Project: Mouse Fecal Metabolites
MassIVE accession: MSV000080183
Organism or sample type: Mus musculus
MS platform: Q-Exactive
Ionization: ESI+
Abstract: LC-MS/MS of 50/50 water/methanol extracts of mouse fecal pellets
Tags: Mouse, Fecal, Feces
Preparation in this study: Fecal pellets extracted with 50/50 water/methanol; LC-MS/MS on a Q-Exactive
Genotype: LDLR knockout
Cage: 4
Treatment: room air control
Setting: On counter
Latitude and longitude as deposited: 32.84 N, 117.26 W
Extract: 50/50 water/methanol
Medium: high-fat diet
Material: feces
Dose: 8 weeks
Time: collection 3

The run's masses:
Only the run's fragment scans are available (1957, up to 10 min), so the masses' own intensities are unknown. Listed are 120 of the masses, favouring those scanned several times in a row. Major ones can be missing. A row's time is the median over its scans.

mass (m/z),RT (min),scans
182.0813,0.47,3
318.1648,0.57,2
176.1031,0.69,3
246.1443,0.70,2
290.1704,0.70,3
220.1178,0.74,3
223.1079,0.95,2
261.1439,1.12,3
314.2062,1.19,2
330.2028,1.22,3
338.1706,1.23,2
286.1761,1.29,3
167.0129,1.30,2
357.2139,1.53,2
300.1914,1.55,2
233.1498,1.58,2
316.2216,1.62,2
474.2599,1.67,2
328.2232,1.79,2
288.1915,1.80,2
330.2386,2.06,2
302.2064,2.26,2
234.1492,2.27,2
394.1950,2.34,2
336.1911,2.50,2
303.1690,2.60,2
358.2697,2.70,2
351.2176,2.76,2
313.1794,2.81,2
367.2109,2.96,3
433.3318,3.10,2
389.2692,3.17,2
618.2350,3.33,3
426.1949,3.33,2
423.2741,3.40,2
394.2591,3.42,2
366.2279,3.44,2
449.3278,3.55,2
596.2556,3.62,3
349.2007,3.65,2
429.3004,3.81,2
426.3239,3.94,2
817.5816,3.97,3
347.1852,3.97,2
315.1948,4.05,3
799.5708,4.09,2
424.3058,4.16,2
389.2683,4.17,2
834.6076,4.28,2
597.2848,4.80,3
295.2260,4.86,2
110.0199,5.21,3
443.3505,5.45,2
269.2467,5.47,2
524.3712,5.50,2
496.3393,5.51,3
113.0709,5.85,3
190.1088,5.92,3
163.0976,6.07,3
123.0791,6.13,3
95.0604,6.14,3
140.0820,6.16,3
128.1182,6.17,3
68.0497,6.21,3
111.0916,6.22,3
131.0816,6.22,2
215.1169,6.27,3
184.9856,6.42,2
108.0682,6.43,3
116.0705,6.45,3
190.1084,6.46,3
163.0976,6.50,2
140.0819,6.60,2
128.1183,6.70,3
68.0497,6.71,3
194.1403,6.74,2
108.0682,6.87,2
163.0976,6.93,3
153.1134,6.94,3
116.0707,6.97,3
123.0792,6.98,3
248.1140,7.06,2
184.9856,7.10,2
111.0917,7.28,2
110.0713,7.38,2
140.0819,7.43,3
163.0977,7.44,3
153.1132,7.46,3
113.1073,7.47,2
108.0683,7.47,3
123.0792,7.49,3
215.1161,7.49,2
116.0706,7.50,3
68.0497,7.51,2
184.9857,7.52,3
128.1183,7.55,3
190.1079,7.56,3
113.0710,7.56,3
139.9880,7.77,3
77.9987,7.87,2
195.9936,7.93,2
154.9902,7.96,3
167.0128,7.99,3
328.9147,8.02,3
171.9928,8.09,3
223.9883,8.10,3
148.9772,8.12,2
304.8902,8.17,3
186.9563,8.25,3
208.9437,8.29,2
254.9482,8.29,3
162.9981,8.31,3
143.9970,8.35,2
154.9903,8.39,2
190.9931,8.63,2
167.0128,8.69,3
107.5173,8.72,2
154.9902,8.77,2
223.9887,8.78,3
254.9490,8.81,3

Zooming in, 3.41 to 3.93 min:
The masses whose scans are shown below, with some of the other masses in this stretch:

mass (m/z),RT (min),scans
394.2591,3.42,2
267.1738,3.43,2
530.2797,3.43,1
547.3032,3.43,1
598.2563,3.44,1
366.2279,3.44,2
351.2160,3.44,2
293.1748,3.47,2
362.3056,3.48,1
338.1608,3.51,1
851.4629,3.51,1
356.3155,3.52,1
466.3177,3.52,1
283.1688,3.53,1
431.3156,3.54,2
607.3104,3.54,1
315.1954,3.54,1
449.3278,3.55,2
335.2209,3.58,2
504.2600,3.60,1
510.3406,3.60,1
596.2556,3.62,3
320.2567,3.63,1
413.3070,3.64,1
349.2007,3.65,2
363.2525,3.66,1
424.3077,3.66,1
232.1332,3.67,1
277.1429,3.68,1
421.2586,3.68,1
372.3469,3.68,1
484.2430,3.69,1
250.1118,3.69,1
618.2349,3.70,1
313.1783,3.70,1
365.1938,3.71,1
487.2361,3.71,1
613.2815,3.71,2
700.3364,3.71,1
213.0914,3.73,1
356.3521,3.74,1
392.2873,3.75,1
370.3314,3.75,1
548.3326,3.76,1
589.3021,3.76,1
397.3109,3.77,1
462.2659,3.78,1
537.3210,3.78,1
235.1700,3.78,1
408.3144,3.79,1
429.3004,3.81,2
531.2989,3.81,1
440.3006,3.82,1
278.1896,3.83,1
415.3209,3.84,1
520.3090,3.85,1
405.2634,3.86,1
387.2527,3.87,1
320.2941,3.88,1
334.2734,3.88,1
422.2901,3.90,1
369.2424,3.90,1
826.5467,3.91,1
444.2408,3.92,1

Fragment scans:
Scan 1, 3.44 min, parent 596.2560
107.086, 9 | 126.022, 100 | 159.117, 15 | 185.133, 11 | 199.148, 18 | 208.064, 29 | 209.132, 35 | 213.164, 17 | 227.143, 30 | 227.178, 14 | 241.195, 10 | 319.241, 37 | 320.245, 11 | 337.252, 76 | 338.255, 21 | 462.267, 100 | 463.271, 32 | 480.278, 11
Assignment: [M+H]+ of C26H45NO10S2; a weak lead is 3-Sulfocholyltaurine, CC(CCC(=O)NCCS(=O)(=O)O)C1CCC2C3C(O)CC4CC(OS(=O)(=O)O)CCC4(C)C3CC(O)C12C or something close to it. (p = 0.52).
Structure candidates for C26H45NO10S2 [M+H]+, most likely first:
  3-Sulfocholyltaurine, CC(CCC(=O)NCCS(=O)(=O)O)C1CCC2C3C(O)CC4CC(OS(=O)(=O)O)CCC4(C)C3CC(O)C12C (40%)
  CC(CCC(=O)NCCS(=O)(=O)O)C1CCC2C3C(OS(=O)(=O)O)CC4CC(O)CCC4(C)C3CC(O)C12C (13%)
  CC(CCC(=O)NCCS(=O)(=O)O)C1CCC2C3C(OS(=O)(=O)O)C(O)C4CC(O)CCC4(C)C3CCC12C (6%)
  other (41%)
Annotated peaks:
  337.252 C24H33O+
  319.241 C24H31+
  241.195 C18H25+
  227.178 C17H23+
  227.143 C16H19O+
  213.164 C16H21+
  209.132 C16H17+
  208.064 C7H14NO4S+
  199.148 C15H19+
  185.133 C14H17+
  159.117 C12H15+
  126.022 C2H8NO3S+
  107.086 C8H11+

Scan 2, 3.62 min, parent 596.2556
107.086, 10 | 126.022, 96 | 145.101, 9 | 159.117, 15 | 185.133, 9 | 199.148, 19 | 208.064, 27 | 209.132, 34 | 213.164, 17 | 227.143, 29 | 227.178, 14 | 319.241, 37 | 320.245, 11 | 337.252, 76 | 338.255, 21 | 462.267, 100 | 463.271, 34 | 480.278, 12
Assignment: [M+H]+ of C26H45NO10S2; a weak lead is 3-Sulfocholyltaurine, CC(CCC(=O)NCCS(=O)(=O)O)C1CCC2C3C(O)CC4CC(OS(=O)(=O)O)CCC4(C)C3CC(O)C12C or something close to it. (p = 0.52).
Structure candidates for C26H45NO10S2 [M+H]+, most likely first:
  3-Sulfocholyltaurine, CC(CCC(=O)NCCS(=O)(=O)O)C1CCC2C3C(O)CC4CC(OS(=O)(=O)O)CCC4(C)C3CC(O)C12C (40%)
  CC(CCC(=O)NCCS(=O)(=O)O)C1CCC2C3C(OS(=O)(=O)O)CC4CC(O)CCC4(C)C3CC(O)C12C (13%)
  CC(CCC(=O)NCCS(=O)(=O)O)C1CCC2C3C(OS(=O)(=O)O)C(O)C4CC(O)CCC4(C)C3CCC12C (6%)
  other (41%)
Annotated peaks:
  337.252 C24H33O+
  319.241 C24H31+
  227.178 C17H23+
  227.143 C16H19O+
  213.164 C16H21+
  209.132 C16H17+
  208.064 C7H14NO4S+
  199.148 C15H19+
  185.133 C14H17+
  159.117 C12H15+
  145.101 C11H13+
  126.022 C2H8NO3S+
  107.086 C8H11+

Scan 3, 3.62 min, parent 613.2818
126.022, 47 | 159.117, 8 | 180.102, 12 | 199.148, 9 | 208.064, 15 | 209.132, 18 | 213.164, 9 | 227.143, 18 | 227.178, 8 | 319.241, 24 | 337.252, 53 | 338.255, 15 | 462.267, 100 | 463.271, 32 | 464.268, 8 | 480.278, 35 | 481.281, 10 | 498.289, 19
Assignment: [M+NH4]+ of C26H45NO10S2; a weak lead is 3-Sulfocholyltaurine, CC(CCC(=O)NCCS(=O)(=O)O)C1CCC2C3C(O)CC4CC(OS(=O)(=O)O)CCC4(C)C3CC(O)C12C or something close to it. (p = 0.52).
Structure candidates for C26H45NO10S2 [M+NH4]+, most likely first:
  3-Sulfocholyltaurine, CC(CCC(=O)NCCS(=O)(=O)O)C1CCC2C3C(O)CC4CC(OS(=O)(=O)O)CCC4(C)C3CC(O)C12C (28%)
  CC(CCC(=O)NCCS(=O)(=O)O)C1CCC2C3C(OS(=O)(=O)O)CC4CC(O)CCC4(C)C3CC(O)C12C (14%)
  CC(CCC(=O)NCCS(=O)(=O)O)C1CCC2C3C(O)CC4CC(O)CCC4(C)C3CC(OS(=O)(=O)O)C12C (in silico) (3%)
  other (55%)
Annotated peaks:
  498.289 C23H48NO6S2+
  227.178 C17H23+
  227.143 C16H19O+
  213.164 C16H21+
  208.064 C7H14NO4S+
  199.148 C15H19+
  180.102 C10H14NO2+
  159.117 C12H15+
  126.022 C2H8NO3S+

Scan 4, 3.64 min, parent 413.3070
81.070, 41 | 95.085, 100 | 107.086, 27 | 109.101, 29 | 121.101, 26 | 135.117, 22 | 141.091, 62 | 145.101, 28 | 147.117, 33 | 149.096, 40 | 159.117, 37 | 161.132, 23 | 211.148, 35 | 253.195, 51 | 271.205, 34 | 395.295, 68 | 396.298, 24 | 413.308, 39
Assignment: The ion is C27H41O3+. (p = 1.00).
Annotated peaks:
  413.308 C27H41O3+ (precursor)
  395.295 C27H39O2+
  271.205 C19H27O+
  253.195 C19H25+
  211.148 C16H19+
  161.132 C12H17+
  159.117 C12H15+
  149.096 C10H13O+
  147.117 C11H15+
  145.101 C11H13+
  141.091 C8H13O2+
  135.117 C10H15+
  121.101 C9H13+
  109.101 C8H13+
  107.086 C8H11+
  95.085 C7H11+
  81.070 C6H9+

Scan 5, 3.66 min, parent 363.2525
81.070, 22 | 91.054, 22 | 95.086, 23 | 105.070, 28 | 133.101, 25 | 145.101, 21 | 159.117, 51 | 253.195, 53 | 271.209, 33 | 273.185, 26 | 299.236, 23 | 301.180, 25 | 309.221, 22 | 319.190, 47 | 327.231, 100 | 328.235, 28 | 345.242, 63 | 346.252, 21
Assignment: The ion is C22H35O4+. (p = 1.00).
Annotated peaks:
  345.242 C22H33O3+
  327.231 C22H31O2+
  319.190 C19H27O4+
  309.221 C22H29O+
  301.180 C19H25O3+
  299.236 C21H31O+
  273.185 C18H25O2+
  253.195 C19H25+
  159.117 C12H15+
  145.101 C11H13+
  133.101 C10H13+
  105.070 C8H9+
  95.086 C7H11+
  91.054 C7H7+
  81.070 C6H9+

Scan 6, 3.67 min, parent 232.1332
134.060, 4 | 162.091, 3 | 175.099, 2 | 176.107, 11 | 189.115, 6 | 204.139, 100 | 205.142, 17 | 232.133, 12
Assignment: The ion is C14H18NO2+. (p = 1.00).
Annotated peaks:
  232.133 C14H18NO2+ (precursor)
  204.139 C13H18NO+
  176.107 C11H14NO+
  134.060 C8H8NO+

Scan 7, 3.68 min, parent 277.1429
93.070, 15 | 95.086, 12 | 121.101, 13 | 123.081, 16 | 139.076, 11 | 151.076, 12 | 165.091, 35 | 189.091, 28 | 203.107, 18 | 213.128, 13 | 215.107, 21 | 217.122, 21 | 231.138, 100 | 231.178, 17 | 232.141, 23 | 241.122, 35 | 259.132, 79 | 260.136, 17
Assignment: The ion is C16H21O4+. (p = 0.99).
Structure candidates, most likely first:
  CC1=C(C)C(=O)C(CCC2(C)CCC(=O)O2)=C(C)C1=O as [M+H]+ (17%)
  Tocopheronic acid, CC1=C(C)C(=O)C(CCC(C)(O)CCC(=O)O)=C(C)C1=O as [M+H-H2O]+ (11%)
  CC(=CCC1=C(C)C(=O)C(C)=C(C)C1=O)CCC(=O)O as [M+H]+ (9%)
  other (63%)
Annotated peaks:
  259.132 C16H19O3+
  241.122 C16H17O2+
  231.138 C15H19O2+
  217.122 C14H17O2+
  215.107 C14H15O2+
  213.128 C15H17O+
  203.107 C13H15O2+
  189.091 C12H13O2+
  165.091 C10H13O2+
  151.076 C9H11O2+
  139.076 C8H11O2+
  123.081 C8H11O+
  121.101 C9H13+
  95.086 C7H11+
  93.070 C7H9+

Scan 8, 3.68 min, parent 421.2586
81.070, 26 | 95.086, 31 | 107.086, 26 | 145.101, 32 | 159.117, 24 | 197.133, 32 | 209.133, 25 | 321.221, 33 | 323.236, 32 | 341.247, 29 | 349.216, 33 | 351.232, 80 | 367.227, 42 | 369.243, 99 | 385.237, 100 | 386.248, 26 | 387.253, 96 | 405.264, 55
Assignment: The ion is C24H37O6+. (p = 1.00).
Annotated peaks:
  385.237 C24H33O4+
  367.227 C24H31O3+
  349.216 C24H29O2+
  341.247 C23H33O2+
  323.236 C23H31O+
  321.221 C23H29O+
  209.133 C16H17+
  197.133 C15H17+
  159.117 C12H15+
  145.101 C11H13+
  107.086 C8H11+
  95.086 C7H11+
  81.070 C6H9+

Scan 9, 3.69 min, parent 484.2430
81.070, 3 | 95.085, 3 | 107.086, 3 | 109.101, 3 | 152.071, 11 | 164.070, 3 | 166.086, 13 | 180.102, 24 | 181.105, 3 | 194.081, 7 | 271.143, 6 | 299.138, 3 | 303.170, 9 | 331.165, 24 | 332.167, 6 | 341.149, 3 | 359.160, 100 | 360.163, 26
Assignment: The ion is C26H34N3O6+. (p = 0.97). Likely class: Tetrapyrroles and derivatives. May be an in-source fragment.
Annotated peaks:
  359.160 C19H23N2O5+
  331.165 C18H23N2O4+
  303.170 C17H23N2O3+
  271.143 C16H19N2O2+
  194.081 C10H12NO3+
  180.102 C10H14NO2+
  166.086 C9H12NO2+
  152.071 C8H10NO2+

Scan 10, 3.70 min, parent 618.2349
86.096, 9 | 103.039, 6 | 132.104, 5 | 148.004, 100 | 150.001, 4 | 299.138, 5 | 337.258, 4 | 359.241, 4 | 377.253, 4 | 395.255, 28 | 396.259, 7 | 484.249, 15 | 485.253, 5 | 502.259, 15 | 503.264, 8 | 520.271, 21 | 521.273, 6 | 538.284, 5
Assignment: This mass peaks at the same time as that of scan 1, and the two masses fit one molecule, C26H45NO10S2, as [M+H]+ there and [M+Na]+ here. [M+Na]+ of C26H45NO10S2; a weak lead is 3-Sulfocholyltaurine, CC(CCC(=O)NCCS(=O)(=O)O)C1CCC2C3C(O)CC4CC(OS(=O)(=O)O)CCC4(C)C3CC(O)C12C or something close to it. (p = 0.51).
Structure candidates for C26H45NO10S2 [M+Na]+, most likely first:
  3-Sulfocholyltaurine, CC(CCC(=O)NCCS(=O)(=O)O)C1CCC2C3C(O)CC4CC(OS(=O)(=O)O)CCC4(C)C3CC(O)C12C (14%)
  CC(CCC(=O)NCCS(=O)(=O)O)C1CCC2C3C(OS(=O)(=O)O)CC4CC(O)CCC4(C)C3CC(O)C12C (9%)
  CC(CCC(=O)NCCS(=O)(=O)O)C1CCC2C3C(OS(=O)(=O)O)C(O)C4CC(O)CCC4(C)C3CCC12C (7%)
  other (70%)
Annotated peaks:
  538.284 C26H45NNaO7S+
  520.271 C26H43NNaO6S+
  103.039 C4H7O3+
  86.096 C5H12N+

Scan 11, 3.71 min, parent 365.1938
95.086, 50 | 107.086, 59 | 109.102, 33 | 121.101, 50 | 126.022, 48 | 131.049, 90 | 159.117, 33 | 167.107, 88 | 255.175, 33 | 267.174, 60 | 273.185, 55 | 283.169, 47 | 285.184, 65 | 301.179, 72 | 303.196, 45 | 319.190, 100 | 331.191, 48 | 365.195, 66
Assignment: The ion is C20H29O6+. (p = 0.99).
Annotated peaks:
  365.195 C20H29O6+ (precursor)
  319.190 C19H27O4+
  303.196 C19H27O3+
  301.179 C19H25O3+
  285.184 C19H25O2+
  283.169 C19H23O2+
  273.185 C18H25O2+
  267.174 C19H23O+
  255.175 C18H23O+
  167.107 C10H15O2+
  159.117 C12H15+
  131.049 C9H7O+
  121.101 C9H13+
  109.102 C8H13+
  107.086 C8H11+
  95.086 C7H11+

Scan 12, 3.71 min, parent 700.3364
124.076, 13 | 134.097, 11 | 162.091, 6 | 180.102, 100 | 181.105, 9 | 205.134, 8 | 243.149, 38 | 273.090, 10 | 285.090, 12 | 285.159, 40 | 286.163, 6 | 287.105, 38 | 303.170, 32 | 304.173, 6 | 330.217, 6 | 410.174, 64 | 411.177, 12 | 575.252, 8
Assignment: Ion C35H50N5O8S+, likely [M+H]+ of C35H49N5O8S; structure open. (p = 0.93). Likely class: Tetrapyrroles and derivatives.
Structure candidates for C35H49N5O8S [M+H]+, most likely first:
  CCC1=C(C)C(Cc2[nH]c(Cc3[nH]c(CC4NC(=O)C(C)=C4CC)c(C)c3CCC(=O)O)c(CCC(=O)NCCS(=O)(=O)O)c2C)NC1=O (in silico) (6%)
  CCC1=C(C)C(Cc2[nH]c(Cc3[nH]c(CC4NC(=O)C(C)=C4CC)c(C)c3CCC(=O)NCCS(=O)(=O)O)c(CCC(=O)O)c2C)NC1=O (in silico) (5%)
  other (89%)
Annotated peaks:
  575.252 C28H39N4O7S+
  330.217 C19H28N3O2+
  303.170 C17H23N2O3+
  243.149 C15H19N2O+
  205.134 C12H17N2O+
  180.102 C10H14NO2+
  162.091 C10H12NO+
  134.097 C9H12N+
  124.076 C7H10NO+

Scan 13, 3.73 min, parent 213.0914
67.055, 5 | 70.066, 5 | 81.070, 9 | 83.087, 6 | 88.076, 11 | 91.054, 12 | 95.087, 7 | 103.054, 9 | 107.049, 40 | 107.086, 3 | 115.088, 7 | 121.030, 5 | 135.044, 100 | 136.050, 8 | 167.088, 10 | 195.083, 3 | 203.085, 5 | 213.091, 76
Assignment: The ion is C14H13O2+. (p = 1.00).
Annotated peaks:
  213.091 C14H13O2+ (precursor)
  135.044 C8H7O2+
  107.049 C7H7O+
  103.054 C8H7+
  91.054 C7H7+
  81.070 C6H9+
  67.055 C5H7+

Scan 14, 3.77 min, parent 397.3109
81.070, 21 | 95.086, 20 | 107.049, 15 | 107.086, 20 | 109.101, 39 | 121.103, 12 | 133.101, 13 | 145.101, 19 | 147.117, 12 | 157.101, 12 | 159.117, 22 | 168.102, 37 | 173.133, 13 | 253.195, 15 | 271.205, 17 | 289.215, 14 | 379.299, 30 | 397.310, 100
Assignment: The ion is C27H41O2+. (p = 1.00).
Annotated peaks:
  397.310 C27H41O2+ (precursor)
  379.299 C27H39O+
  289.215 C19H29O2+
  271.205 C19H27O+
  253.195 C19H25+
  173.133 C13H17+
  159.117 C12H15+
  157.101 C12H13+
  147.117 C11H15+
  145.101 C11H13+
  133.101 C10H13+
  109.101 C8H13+
  107.086 C8H11+
  107.049 C7H7O+
  95.086 C7H11+
  81.070 C6H9+

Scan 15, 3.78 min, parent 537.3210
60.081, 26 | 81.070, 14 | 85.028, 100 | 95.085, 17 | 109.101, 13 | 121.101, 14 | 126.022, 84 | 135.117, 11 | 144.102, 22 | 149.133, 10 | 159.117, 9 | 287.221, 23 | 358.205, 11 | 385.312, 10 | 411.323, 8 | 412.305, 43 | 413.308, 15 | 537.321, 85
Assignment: Ion C25H49N2O8S+, likely [M+H]+ of C25H48N2O8S; structure open. (p = 0.96). Likely class: Fatty Acyls.
Structure candidates for C25H48N2O8S [M+H]+, most likely first:
  C[N+](C)(C)CC(CC(=O)[O-])OC(=O)CCCCCCCCCCCCCCC(=O)NCCS(=O)(=O)O (in silico) (21%)
  other (79%)
Annotated peaks:
  537.321 C25H49N2O8S+ (precursor)
  412.305 C23H42NO5+
  411.323 C23H43N2O4+
  385.312 C23H45O2S+
  358.205 C18H32NO4S+
  287.221 C16H31O4+
  159.117 C12H15+
  149.133 C11H17+
  144.102 C7H14NO2+
  135.117 C10H15+
  126.022 C2H8NO3S+
  121.101 C9H13+
  109.101 C8H13+
  95.085 C7H11+
  85.028 C4H5O2+
  81.070 C6H9+
  60.081 C3H10N+

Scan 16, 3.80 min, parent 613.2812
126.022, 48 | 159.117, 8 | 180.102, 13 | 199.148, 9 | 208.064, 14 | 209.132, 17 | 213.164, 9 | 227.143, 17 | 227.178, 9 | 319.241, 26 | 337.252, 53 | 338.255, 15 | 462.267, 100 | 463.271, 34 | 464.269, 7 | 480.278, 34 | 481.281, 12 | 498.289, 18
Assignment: [M+NH4]+ of C26H45NO10S2; a weak lead is 3-Sulfocholyltaurine, CC(CCC(=O)NCCS(=O)(=O)O)C1CCC2C3C(O)CC4CC(OS(=O)(=O)O)CCC4(C)C3CC(O)C12C or something close to it. (p = 0.52).
Structure candidates for C26H45NO10S2 [M+NH4]+, most likely first:
  3-Sulfocholyltaurine, CC(CCC(=O)NCCS(=O)(=O)O)C1CCC2C3C(O)CC4CC(OS(=O)(=O)O)CCC4(C)C3CC(O)C12C (28%)
  CC(CCC(=O)NCCS(=O)(=O)O)C1CCC2C3C(OS(=O)(=O)O)CC4CC(O)CCC4(C)C3CC(O)C12C (14%)
  CC(CCC(=O)NCCS(=O)(=O)O)C1CCC2C3C(O)CC4CC(O)CCC4(C)C3CC(OS(=O)(=O)O)C12C (in silico) (3%)
  other (55%)
Annotated peaks:
  498.289 C23H48NO6S2+
  227.178 C17H23+
  227.143 C16H19O+
  213.164 C16H21+
  208.064 C7H14NO4S+
  199.148 C15H19+
  180.102 C10H14NO2+
  159.117 C12H15+
  126.022 C2H8NO3S+

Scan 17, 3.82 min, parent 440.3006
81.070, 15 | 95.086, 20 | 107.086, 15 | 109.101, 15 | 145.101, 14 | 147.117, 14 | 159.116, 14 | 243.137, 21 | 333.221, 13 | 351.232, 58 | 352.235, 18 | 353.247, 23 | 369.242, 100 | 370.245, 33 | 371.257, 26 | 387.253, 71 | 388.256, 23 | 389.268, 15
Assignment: Ion C24H42NO6+, likely [M+NH4]+ of C24H38O6; structure open. (p = 0.98). Likely class: Steroids and steroid derivatives.
Structure candidates for C24H38O6 [M+NH4]+, most likely first:
  CC(CCC(=O)O)C1CCC2C3C(=O)C(O)C4CC(O)CCC4(C)C3CC(O)C12C (8%)
  CC(CCC(=O)O)C1CCC2C3C(O)CC4CC(O)CCC4(C)C3C(O)C(=O)C12C (5%)
  other (87%)
Annotated peaks:
  387.253 C24H35O4+
  369.242 C24H33O3+
  351.232 C24H31O2+
  159.116 C12H15+
  147.117 C11H15+
  145.101 C11H13+
  109.101 C8H13+
  107.086 C8H11+
  95.086 C7H11+
  81.070 C6H9+

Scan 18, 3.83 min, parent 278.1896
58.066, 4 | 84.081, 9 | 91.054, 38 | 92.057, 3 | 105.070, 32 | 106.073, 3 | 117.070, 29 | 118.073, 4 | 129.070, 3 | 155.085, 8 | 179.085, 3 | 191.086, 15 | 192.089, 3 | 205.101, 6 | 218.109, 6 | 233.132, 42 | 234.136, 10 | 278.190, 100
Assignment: C20H23N, seen as [M+H]+. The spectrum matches Amitriptyline, CN(C)CCC=C1c2ccccc2CCc2ccccc21 (MSI level 2).
Annotated peaks:
  278.190 C20H24N+ (precursor)
  233.132 C18H17+
  205.101 C16H13+ from *C=C1c2ccccc2CCc2ccccc21
  191.086 C15H11+
  179.085 C14H11+
  155.085 C12H11+
  129.070 C10H9+
  117.070 C9H9+
  105.070 C8H9+
  91.054 C7H7+ benzyl/tropylium
  84.081 C5H10N+
  58.066 C3H8N+ dimethyliminium

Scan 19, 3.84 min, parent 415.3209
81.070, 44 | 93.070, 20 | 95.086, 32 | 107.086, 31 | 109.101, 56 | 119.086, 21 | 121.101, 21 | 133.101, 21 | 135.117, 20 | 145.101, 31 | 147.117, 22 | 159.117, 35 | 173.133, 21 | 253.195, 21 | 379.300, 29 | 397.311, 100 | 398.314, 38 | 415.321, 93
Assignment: The ion is C27H43O3+. (p = 1.00).
Annotated peaks:
  415.321 C27H43O3+ (precursor)
  397.311 C27H41O2+
  379.300 C27H39O+
  253.195 C19H25+
  173.133 C13H17+
  159.117 C12H15+
  147.117 C11H15+
  145.101 C11H13+
  135.117 C10H15+
  133.101 C10H13+
  121.101 C9H13+
  119.086 C9H11+
  109.101 C8H13+
  107.086 C8H11+
  95.086 C7H11+
  93.070 C7H9+
  81.070 C6H9+

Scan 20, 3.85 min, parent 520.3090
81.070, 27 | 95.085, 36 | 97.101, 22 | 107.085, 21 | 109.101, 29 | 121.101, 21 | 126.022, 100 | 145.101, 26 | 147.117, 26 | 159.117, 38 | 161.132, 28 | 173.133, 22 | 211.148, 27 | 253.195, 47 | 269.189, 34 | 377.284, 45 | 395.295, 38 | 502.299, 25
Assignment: Precursor ion composition C29H46NO5S+; no structure assigned.
Annotated peaks:
  502.299 C29H44NO4S+
  377.284 C27H37O+
  269.189 C19H25O+
  253.195 C19H25+
  211.148 C16H19+
  173.133 C13H17+
  161.132 C12H17+
  159.117 C12H15+
  147.117 C11H15+
  145.101 C11H13+
  126.022 C2H8NO3S+
  121.101 C9H13+
  109.101 C8H13+
  107.085 C8H11+
  97.101 C7H13+
  95.085 C7H11+
  81.070 C6H9+

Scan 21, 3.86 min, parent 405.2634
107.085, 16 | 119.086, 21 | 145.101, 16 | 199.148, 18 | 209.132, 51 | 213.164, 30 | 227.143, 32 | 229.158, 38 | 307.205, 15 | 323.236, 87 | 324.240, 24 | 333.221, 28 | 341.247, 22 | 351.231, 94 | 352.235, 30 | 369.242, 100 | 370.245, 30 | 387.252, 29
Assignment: Appears at about the same time as scan 17, and the two masses fit one molecule, C24H38O6, as [M+NH4]+ there and [M+H-H2O]+ here. That would make the ion C24H37O5+.
Annotated peaks:
  387.252 C24H35O4+
  369.242 C24H33O3+
  351.231 C24H31O2+
  341.247 C23H33O2+
  333.221 C24H29O+
  323.236 C23H31O+
  307.205 C22H27O+
  229.158 C16H21O+
  227.143 C16H19O+
  213.164 C16H21+
  209.132 C16H17+
  199.148 C15H19+
  145.101 C11H13+
  119.086 C9H11+
  107.085 C8H11+

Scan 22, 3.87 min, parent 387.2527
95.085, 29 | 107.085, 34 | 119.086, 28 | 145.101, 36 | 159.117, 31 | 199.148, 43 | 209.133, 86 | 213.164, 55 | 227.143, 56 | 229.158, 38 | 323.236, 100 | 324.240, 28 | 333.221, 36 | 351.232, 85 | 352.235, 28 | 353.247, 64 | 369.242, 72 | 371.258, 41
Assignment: Comes out with scan 17, and together they fit one molecule, C24H38O6, as [M+NH4]+ there and [M+H-2H2O]+ here. So this ion is probably C24H35O4+.
Annotated peaks:
  369.242 C24H33O3+
  351.232 C24H31O2+
  333.221 C24H29O+
  323.236 C23H31O+
  229.158 C16H21O+
  227.143 C16H19O+
  213.164 C16H21+
  209.133 C16H17+
  199.148 C15H19+
  159.117 C12H15+
  145.101 C11H13+
  119.086 C9H11+
  107.085 C8H11+
  95.085 C7H11+

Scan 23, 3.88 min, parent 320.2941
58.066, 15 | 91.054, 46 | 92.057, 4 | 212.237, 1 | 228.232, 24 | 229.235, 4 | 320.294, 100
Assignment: Ion C21H38NO+, likely [M]+ of C21H38NO; structure open. (p = 0.95).
Structure candidates for C21H38NO [M]+, most likely first:
  benzyl-(12-hydroxydodecyl)-dimethylazanium, C[N+](C)(CCCCCCCCCCCCO)Cc1ccccc1 (48%)
  benzyl-(2-hydroxydodecyl)-dimethylazanium, CCCCCCCCCCC(O)C[N+](C)(C)Cc1ccccc1 (12%)
  benzyl-(11-hydroxydodecyl)-dimethylazanium, CC(O)CCCCCCCCCC[N+](C)(C)Cc1ccccc1 (10%)
  other (30%)
Annotated peaks:
  320.294 C21H38NO+ (precursor)
  228.232 C14H30NO+
  91.054 C7H7+
  58.066 C3H8N+

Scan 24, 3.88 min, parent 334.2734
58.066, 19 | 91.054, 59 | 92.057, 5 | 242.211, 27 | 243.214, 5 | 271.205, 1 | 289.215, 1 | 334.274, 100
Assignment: Ion C21H36NO2+, likely [M]+ of C21H36NO2; structure open. (p = 0.94).
Structure candidates for C21H36NO2 [M]+, most likely first:
  C[N+](C)(CCCCCCCCCCCC(=O)O)Cc1ccccc1 (in silico) (22%)
  other (78%)
Annotated peaks:
  334.274 C21H36NO2+ (precursor)
  242.211 C14H28NO2+
  91.054 C7H7+
  58.066 C3H8N+

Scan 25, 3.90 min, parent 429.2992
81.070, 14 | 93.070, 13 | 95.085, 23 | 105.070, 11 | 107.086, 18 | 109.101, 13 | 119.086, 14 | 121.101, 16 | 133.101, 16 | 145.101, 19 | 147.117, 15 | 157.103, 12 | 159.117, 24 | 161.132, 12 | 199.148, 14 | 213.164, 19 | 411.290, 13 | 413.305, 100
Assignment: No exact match. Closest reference: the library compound, CC(CCCC(CO)C(=O)O)C1CCC2C3C(O)CC4CC(O)CCC4(C)C3CC(O)C12C ([M+H-2H2O]+ 431.3156), shifted by -2.0157 (-H2). Ion formula C27H41O4+. The link is tentative.
Annotated peaks:
  411.290 C27H39O3+
  213.164 C16H21+
  199.148 C15H19+
  161.132 C12H17+
  159.117 C12H15+
  147.117 C11H15+
  145.101 C11H13+
  133.101 C10H13+
  121.101 C9H13+
  119.086 C9H11+
  109.101 C8H13+
  107.086 C8H11+
  105.070 C8H9+
  95.085 C7H11+
  93.070 C7H9+

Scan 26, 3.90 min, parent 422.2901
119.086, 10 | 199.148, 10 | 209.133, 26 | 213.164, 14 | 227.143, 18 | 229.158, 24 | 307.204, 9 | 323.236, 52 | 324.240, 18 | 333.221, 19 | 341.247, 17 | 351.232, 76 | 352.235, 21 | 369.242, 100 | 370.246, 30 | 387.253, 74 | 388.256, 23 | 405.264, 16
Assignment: [M+NH4]+ of C24H36O5; a weak lead is 3a-7,12-diketo-cholanic-acid, CC(CCC(=O)O)C1CCC2C3C(=O)CC4CC(O)CCC4(C)C3CC(=O)C12C or something close to it. (p = 0.65).
Structure candidates for C24H36O5 [M+NH4]+, most likely first:
  3a-7,12-diketo-cholanic-acid, CC(CCC(=O)O)C1CCC2C3C(=O)CC4CC(O)CCC4(C)C3CC(=O)C12C (34%)
  3alpha-Hydroxy-1,7-dioxo-5beta-cholan-24-oic Acid, CC(CCC(=O)O)C1CCC2C3C(=O)CC4CC(O)CC(=O)C4(C)C3CCC12C (5%)
  CC(CCC(=O)O)C1CCC2C3CC(=O)C4CC(=O)CCC4(C)C3CC(O)C12C (3%)
  other (58%)
Annotated peaks:
  405.264 C24H37O5+
  387.253 C24H35O4+
  369.242 C24H33O3+
  351.232 C24H31O2+
  341.247 C23H33O2+
  333.221 C24H29O+
  323.236 C23H31O+
  307.204 C22H27O+
  229.158 C16H21O+
  227.143 C16H19O+
  213.164 C16H21+
  209.133 C16H17+
  199.148 C15H19+
  119.086 C9H11+

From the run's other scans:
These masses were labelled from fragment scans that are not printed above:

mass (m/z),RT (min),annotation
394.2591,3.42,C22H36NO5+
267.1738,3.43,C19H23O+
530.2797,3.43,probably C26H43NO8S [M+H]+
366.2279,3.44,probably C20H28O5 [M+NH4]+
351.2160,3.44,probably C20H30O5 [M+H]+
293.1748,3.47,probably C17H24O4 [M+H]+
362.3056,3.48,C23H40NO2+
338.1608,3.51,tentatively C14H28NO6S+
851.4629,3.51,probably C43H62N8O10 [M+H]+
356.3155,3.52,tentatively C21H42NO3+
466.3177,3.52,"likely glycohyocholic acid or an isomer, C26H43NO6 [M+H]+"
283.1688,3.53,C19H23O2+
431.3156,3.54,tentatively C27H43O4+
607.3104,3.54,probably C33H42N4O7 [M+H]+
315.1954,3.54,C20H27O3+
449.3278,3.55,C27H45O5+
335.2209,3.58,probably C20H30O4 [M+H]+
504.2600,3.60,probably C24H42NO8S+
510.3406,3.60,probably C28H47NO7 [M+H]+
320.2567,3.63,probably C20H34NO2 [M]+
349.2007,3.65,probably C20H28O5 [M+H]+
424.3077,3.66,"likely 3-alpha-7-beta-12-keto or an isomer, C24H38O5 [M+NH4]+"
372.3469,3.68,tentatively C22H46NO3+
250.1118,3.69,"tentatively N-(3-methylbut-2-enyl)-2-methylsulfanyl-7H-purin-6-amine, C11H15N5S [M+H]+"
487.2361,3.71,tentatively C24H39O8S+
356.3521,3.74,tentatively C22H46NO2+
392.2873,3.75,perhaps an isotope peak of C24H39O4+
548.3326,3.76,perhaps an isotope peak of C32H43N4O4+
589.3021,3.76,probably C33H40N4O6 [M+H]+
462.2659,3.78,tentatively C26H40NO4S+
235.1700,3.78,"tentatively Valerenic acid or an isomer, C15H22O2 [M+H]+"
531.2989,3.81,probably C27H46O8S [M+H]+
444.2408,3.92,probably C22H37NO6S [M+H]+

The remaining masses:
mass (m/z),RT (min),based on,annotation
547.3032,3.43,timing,probably [M+NH4]+ of the molecule that gives 530.2797 (C26H43NO8S)
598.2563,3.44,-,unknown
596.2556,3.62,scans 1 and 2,"tentatively 3-Sulfocholyltaurine or an isomer, C26H45NO10S2 [M+H]+"
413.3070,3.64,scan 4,C27H41O3+
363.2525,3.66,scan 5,C22H35O4+
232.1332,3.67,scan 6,C14H18NO2+
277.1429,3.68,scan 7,C16H21O4+
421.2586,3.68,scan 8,C24H37O6+
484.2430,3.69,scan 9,C26H34N3O6+
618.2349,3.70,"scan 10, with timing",probably [M+Na]+ of the molecule that gives 596.2556 (tentatively 3-Sulfocholyltaurine or an isomer)
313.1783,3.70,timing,probably [M+H-2H2O]+ of the molecule that gives 349.2007 (C20H28O5)
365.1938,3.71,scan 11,C20H29O6+
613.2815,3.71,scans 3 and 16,"tentatively 3-Sulfocholyltaurine or an isomer, C26H45NO10S2 [M+NH4]+"
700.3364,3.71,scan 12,probably C35H49N5O8S [M+H]+
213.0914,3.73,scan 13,C14H13O2+
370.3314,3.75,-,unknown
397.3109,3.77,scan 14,C27H41O2+
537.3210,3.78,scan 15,probably C25H48N2O8S [M+H]+
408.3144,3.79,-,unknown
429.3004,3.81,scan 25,C27H41O4+
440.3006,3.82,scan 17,probably C24H38O6 [M+NH4]+
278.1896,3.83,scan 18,"putatively Amitriptyline, C20H23N [M+H]+"
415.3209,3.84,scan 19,C27H43O3+
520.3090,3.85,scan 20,C29H46NO5S+
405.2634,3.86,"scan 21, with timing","probably [M+H]+ of the molecule that gives 422.2901 (tentatively 3a-7,12-diketo-cholanic-acid or an isomer)"
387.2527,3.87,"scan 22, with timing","probably [M+H-H2O]+ of the molecule that gives 422.2901 (tentatively 3a-7,12-diketo-cholanic-acid or an isomer)"
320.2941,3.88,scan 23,probably C21H38NO [M]+
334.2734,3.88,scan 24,probably C21H36NO2 [M]+
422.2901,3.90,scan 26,"tentatively 3a-7,12-diketo-cholanic-acid or an isomer, C24H36O5 [M+NH4]+"
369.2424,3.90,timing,"probably [M+H-2H2O]+ of the molecule that gives 422.2901 (tentatively 3a-7,12-diketo-cholanic-acid or an isomer)"
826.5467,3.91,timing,"probably [2M+NH4]+ of the molecule that gives 422.2901 (tentatively 3a-7,12-diketo-cholanic-acid or an isomer)"

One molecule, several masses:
- At 3.43 min, 2 masses probably come from one molecule, C26H43NO8S: 530.2797 [M+H]+ and 547.3032 [M+NH4]+.
- At 3.62 min, 2 masses probably come from one molecule, tentatively 3-Sulfocholyltaurine or an isomer (C26H45NO10S2): 596.2556 [M+H]+ and 618.2349 [M+Na]+.
- At 3.65 min, 2 masses probably come from one molecule, C20H28O5: 349.2007 [M+H]+ and 313.1783 [M+H-2H2O]+.
- At 3.90 min, 5 masses probably come from one molecule, tentatively 3a-7,12-diketo-cholanic-acid or an isomer (C24H36O5): 422.2901 [M+NH4]+, 405.2634 [M+H]+, 387.2527 [M+H-H2O]+, 369.2424 [M+H-2H2O]+ and 826.5467 [2M+NH4]+.